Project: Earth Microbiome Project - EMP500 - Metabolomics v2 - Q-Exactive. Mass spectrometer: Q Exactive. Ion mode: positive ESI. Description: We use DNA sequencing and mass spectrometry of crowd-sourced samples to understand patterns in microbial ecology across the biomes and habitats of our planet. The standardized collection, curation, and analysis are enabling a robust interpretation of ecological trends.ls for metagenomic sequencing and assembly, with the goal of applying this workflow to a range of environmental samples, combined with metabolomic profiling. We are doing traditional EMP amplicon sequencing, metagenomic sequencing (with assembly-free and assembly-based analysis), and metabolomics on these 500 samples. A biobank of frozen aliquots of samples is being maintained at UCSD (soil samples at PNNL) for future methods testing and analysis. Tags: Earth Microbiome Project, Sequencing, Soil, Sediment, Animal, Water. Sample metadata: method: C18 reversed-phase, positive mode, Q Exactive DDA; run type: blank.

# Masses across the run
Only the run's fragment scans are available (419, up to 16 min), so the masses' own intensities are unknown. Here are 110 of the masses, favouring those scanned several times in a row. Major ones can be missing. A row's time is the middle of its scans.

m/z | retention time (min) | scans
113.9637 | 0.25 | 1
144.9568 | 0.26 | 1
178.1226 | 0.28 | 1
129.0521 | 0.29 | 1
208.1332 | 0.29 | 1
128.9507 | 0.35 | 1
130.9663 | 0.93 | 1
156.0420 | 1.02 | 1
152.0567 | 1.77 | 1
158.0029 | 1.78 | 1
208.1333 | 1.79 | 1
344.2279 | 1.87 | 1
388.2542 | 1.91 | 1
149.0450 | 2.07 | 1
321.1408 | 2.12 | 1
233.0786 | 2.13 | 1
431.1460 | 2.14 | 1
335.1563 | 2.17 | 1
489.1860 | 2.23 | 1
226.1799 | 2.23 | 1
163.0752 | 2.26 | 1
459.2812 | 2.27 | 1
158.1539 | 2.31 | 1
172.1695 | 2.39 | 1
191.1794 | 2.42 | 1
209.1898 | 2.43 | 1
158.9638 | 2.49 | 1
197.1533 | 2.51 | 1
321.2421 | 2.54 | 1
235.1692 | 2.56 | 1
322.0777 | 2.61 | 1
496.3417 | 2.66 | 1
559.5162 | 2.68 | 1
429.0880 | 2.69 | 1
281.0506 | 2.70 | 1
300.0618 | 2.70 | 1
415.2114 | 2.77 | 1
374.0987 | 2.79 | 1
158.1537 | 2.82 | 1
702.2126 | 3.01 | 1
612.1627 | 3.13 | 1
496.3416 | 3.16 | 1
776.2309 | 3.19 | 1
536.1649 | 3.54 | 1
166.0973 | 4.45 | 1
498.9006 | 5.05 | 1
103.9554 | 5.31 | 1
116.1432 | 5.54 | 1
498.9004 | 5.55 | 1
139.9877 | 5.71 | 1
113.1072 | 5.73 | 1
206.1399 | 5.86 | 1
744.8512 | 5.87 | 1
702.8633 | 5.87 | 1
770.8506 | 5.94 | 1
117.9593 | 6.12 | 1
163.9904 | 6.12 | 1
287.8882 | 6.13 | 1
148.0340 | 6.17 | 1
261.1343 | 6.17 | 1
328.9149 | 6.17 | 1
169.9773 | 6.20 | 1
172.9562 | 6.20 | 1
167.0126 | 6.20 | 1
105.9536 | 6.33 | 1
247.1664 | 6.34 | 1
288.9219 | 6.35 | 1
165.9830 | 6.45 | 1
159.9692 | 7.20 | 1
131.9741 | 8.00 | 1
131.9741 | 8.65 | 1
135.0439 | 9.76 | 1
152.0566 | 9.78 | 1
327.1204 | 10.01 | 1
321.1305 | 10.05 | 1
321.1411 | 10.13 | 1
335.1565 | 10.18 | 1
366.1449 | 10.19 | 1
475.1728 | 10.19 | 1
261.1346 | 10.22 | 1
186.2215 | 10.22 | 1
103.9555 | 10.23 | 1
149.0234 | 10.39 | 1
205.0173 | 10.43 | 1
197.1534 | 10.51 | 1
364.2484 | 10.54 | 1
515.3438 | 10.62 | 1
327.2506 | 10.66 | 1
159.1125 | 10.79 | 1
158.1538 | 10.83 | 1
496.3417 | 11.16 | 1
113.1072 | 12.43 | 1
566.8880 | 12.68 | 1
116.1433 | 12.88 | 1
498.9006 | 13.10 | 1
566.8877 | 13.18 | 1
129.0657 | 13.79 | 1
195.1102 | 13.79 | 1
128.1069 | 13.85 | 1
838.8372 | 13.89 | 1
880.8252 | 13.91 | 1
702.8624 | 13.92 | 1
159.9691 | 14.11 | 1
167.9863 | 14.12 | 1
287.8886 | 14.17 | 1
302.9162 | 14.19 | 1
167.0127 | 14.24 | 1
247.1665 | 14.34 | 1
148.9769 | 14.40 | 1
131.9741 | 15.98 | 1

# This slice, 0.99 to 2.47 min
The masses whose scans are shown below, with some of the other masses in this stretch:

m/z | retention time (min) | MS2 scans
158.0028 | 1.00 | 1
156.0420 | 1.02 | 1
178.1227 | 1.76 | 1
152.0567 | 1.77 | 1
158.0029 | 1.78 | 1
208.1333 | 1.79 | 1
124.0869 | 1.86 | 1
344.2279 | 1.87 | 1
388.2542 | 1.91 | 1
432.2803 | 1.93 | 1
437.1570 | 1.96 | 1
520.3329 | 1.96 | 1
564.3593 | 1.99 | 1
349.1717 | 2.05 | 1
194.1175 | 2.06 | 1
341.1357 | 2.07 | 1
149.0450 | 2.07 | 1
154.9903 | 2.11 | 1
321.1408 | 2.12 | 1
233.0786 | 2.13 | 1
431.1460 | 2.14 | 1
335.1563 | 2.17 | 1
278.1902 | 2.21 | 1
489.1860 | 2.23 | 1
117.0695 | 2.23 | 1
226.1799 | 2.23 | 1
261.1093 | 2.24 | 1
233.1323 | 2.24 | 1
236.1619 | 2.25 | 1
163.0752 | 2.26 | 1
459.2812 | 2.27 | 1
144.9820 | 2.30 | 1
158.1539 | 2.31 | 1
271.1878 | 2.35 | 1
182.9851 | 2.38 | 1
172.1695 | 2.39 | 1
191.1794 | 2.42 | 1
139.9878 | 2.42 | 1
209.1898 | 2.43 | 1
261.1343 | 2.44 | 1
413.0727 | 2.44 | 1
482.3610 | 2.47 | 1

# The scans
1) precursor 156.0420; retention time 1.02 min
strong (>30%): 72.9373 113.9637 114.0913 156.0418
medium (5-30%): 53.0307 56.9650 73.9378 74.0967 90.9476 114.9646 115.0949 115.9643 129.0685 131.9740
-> No formula scored well. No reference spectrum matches.

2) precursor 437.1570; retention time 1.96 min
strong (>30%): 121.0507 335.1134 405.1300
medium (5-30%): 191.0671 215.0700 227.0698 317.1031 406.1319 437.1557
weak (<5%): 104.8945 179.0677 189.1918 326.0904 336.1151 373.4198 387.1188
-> Ion formula probably C21H21N6O5+.
Peak formulas, by exact mass:
  121.0507 C5H5N4+
  215.0700 C13H11O3+
  227.0698 C14H11O3+
  317.1031 C18H13N4O2+ (C3H8N2O3 lost)
  335.1134 C18H15N4O3+ (C3H6N2O2 lost)
  405.1300 C20H17N6O4+ (CH4O lost)
  437.1557 C21H21N6O5+ (precursor)

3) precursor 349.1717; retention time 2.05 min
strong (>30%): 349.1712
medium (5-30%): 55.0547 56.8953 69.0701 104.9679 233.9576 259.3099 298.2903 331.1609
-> [M]+ of C23H26OP, probably 5-hydroxypentyl(triphenyl)phosphanium, OCCCCC[P+](c1ccccc1)(c1ccccc1)c1ccccc1.

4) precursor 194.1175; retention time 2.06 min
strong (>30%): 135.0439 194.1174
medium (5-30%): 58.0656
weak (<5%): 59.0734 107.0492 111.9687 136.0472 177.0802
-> [M]+ of C11H16NO2; a weak lead is (4-carboxyphenyl)methyl-trimethylazanium, C[N+](C)(C)Cc1ccc(C(=O)O)cc1 or something close to it.
Candidates for C11H16NO2 [M]+, with the chance of each:
  (4-carboxyphenyl)methyl-trimethylazanium, C[N+](C)(C)Cc1ccc(C(=O)O)cc1, p=35%
  (3-carboxyphenyl)methyl-trimethylazanium, C[N+](C)(C)Cc1cccc(C(=O)O)c1, p=6%
  other, p=59%
Peak formulas, by exact mass:
  58.0656 C3H8N+ (C8H8O2 lost)
  107.0492 C7H7O+ (C4H9NO lost)
  135.0439 C8H7O2+ (C3H9N lost)
  194.1174 C11H16NO2+ (precursor)

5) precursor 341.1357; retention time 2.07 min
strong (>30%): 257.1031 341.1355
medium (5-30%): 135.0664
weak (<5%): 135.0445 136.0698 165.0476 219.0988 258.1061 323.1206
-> C16H17N6O3+; most likely C16H16N6O3 as [M+H]+. No structure assigned.
Candidates for C16H16N6O3 [M+H]+, with the chance of each:
  clathridimine, CN1C(=N)NC(=Nc2nc(Cc3ccc4c(c3)OCO4)cn2C)C1=O, p=13%
  Cc1noc(CNc2ncc(Cc3ccc4c(c3)OCO4)c(N)n2)n1 (in silico), p=5%
  other, p=82%
Peak formulas, by exact mass:
  135.0664 C6H7N4+
  219.0988 C9H11N6O+ (C7H6O2 lost)
  257.1031 C13H13N4O2+ (C3H4N2O lost)
  341.1355 C16H17N6O3+ (precursor)

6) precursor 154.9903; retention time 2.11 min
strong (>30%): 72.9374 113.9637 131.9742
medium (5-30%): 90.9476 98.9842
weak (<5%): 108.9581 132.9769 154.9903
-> Reads as inorganic or metal-containing ion.

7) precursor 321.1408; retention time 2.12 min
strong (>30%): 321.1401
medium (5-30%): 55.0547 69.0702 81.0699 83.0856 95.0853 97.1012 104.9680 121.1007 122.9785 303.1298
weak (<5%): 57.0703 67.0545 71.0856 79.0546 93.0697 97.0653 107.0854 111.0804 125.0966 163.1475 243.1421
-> Neutral losses: H2O to 303.1298. No formula scored well. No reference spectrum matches.

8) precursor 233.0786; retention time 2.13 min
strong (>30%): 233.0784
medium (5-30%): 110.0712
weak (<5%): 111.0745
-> The ion is C11H14NaO4+. Another ion of the same compound would help confirm this.

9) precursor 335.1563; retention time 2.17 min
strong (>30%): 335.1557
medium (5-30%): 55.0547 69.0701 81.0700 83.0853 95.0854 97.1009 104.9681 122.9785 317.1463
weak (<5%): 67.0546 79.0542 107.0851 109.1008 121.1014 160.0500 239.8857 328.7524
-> Neutral losses: H2O to 317.1463. No formula scored well. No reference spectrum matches.

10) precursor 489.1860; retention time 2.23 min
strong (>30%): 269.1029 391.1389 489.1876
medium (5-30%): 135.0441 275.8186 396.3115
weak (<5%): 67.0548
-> Ranked ion formulas (unconfirmed): C24H29N2O9+, score 0.20. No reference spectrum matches.

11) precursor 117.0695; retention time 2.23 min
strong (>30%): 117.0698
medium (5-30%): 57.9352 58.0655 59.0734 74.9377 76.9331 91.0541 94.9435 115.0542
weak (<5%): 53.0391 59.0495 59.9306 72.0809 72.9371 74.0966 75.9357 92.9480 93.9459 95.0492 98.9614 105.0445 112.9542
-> The ion is C9H9+. A better scan would help confirm this.

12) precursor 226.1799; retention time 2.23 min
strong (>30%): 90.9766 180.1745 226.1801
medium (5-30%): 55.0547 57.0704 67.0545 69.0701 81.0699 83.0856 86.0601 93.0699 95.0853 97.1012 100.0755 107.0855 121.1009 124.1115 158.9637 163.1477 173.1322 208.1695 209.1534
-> Ion formula probably C13H24NO2+.
Peak formulas, by exact mass:
  55.0547 C4H7+ (C9H17NO2 lost)
  57.0704 C4H9+ (C9H15NO2 lost)
  67.0545 C5H7+ (C8H17NO2 lost)
  69.0701 C5H9+ (C8H15NO2 lost)
  81.0699 C6H9+ (C7H15NO2 lost)
  83.0856 C6H11+ (C7H13NO2 lost)
  86.0601 C4H8NO+ (C9H16O lost)
  93.0699 C7H9+ (C6H15NO2 lost)
  95.0853 C7H11+ (C6H13NO2 lost)
  97.1012 C7H13+ (C6H11NO2 lost)
  100.0755 C5H10NO+ (C8H14O lost)
  107.0855 C8H11+ (C5H13NO2 lost)
  121.1009 C9H13+ (C4H11NO2 lost)
  124.1115 C8H14N+ (C5H10O2 lost)
  163.1477 C12H19+ (CH5NO2 lost)
  173.1322 C13H17+ (2 H2O + NH3 lost)
  180.1745 C12H22N+ (CH2O2 lost)
  208.1695 C13H22NO+ (H2O lost)
  209.1534 C13H21O2+ (NH3 lost)
  226.1801 C13H24NO2+ (precursor)

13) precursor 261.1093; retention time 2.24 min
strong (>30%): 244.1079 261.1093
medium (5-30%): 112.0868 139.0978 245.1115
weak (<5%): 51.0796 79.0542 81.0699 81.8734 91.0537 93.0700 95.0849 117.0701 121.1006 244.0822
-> Ion formula probably C11H13N6O2+.

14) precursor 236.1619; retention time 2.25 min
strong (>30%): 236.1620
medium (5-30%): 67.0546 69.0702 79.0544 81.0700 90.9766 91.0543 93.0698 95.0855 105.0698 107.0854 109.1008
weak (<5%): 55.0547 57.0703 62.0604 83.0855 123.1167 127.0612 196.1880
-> No formula scored well. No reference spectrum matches.

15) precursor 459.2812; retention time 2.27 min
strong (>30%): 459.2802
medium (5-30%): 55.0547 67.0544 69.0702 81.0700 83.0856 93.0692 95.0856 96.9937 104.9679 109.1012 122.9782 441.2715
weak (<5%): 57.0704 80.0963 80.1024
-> Neutral losses: H2O to 441.2715. No formula scored well. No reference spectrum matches.

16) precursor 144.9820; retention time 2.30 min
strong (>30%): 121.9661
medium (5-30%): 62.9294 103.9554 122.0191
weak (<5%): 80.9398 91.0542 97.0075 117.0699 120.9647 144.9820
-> Reads as inorganic or metal-containing ion.

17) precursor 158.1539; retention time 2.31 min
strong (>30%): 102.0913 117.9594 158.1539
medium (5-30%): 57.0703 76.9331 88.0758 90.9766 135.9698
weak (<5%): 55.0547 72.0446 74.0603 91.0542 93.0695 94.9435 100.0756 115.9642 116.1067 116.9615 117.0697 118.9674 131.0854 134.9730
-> C9H20NO+; most likely C9H19NO as [M+H]+. No structure assigned.

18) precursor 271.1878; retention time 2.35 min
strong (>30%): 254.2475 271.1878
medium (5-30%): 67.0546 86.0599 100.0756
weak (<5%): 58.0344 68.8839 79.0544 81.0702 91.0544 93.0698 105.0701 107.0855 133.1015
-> No formula scored well. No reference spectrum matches.

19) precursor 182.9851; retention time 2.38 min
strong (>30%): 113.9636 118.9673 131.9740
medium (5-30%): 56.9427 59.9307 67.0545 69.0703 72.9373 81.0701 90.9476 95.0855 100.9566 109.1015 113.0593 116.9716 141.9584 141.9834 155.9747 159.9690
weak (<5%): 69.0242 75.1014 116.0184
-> Reads as inorganic or metal-containing ion.

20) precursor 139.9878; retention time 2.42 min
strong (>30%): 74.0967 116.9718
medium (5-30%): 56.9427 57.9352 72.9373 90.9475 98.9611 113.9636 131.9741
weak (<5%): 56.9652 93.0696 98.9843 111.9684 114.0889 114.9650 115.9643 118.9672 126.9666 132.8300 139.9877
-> Reads as inorganic or metal-containing ion.

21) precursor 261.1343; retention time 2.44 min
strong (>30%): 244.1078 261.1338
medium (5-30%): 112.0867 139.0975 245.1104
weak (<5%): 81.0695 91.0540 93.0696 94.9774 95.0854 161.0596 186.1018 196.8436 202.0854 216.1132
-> C13H17N4O2+; most likely C13H16N4O2 as [M+H]+. No structure assigned. Class: Benzodioxoles.
Peak formulas, by exact mass:
  112.0867 C5H10N3+ (C8H7NO2 lost)
  139.0975 C6H11N4+ (C7H6O2 lost)
  216.1132 C12H14N3O+ (CH3NO lost)
  244.1078 C13H14N3O2+ (NH3 lost)
  261.1338 C13H17N4O2+ (precursor)

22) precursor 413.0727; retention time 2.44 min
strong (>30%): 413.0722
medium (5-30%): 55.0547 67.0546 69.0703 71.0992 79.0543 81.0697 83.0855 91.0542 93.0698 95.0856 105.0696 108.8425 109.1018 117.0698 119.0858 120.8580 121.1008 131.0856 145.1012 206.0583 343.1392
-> Ranked ion formulas (unconfirmed): C18H13N4O8+, score 0.21; C17H17O12+, score 0.19. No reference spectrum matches.

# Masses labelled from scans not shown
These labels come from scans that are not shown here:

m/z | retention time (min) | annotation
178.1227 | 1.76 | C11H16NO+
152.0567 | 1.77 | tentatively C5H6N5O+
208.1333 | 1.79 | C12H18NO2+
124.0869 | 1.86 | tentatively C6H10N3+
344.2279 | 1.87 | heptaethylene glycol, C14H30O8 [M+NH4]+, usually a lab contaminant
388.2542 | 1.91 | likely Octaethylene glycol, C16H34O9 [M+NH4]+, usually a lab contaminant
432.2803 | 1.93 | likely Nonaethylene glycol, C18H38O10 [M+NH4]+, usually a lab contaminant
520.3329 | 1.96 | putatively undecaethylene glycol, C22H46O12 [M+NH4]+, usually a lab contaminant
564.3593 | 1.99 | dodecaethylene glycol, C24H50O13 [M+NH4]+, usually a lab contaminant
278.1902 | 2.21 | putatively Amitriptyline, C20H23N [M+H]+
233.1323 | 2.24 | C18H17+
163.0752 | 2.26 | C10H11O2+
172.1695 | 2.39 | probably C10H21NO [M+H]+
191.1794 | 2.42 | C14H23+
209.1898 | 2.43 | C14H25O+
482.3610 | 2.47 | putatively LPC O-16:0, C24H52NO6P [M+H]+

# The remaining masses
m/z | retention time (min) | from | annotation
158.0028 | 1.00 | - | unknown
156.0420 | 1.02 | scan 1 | unknown
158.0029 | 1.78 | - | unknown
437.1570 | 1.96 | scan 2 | tentatively C21H21N6O5+
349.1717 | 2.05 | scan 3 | likely 5-hydroxypentyl(triphenyl)phosphanium, C23H26OP [M]+
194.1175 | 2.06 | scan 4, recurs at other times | tentatively (4-carboxyphenyl)methyl-trimethylazanium or an isomer, C11H16NO2 [M]+, usually a lab contaminant (perhaps background, or a peak's tail)
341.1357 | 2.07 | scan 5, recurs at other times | probably C16H16N6O3 [M+H]+ (perhaps background, or a peak's tail)
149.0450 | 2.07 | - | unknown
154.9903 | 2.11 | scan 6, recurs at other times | probably an inorganic or metal-containing ion (perhaps background, or a peak's tail)
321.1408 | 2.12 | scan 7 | unknown
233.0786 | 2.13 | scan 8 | probably C11H14NaO4+
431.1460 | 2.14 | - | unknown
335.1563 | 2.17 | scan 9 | unknown
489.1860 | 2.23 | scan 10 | unknown
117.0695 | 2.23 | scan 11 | probably C9H9+
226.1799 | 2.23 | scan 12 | tentatively C13H24NO2+
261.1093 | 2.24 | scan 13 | tentatively C11H13N6O2+
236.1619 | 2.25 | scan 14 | unknown
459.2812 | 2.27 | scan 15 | unknown
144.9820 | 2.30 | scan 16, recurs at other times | probably an inorganic or metal-containing ion (perhaps background, or a peak's tail)
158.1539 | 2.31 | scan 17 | probably C9H19NO [M+H]+
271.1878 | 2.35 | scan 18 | unknown
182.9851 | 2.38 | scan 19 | probably an inorganic or metal-containing ion
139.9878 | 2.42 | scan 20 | probably an inorganic or metal-containing ion
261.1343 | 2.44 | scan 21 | probably C13H16N4O2 [M+H]+
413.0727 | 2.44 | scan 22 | unknown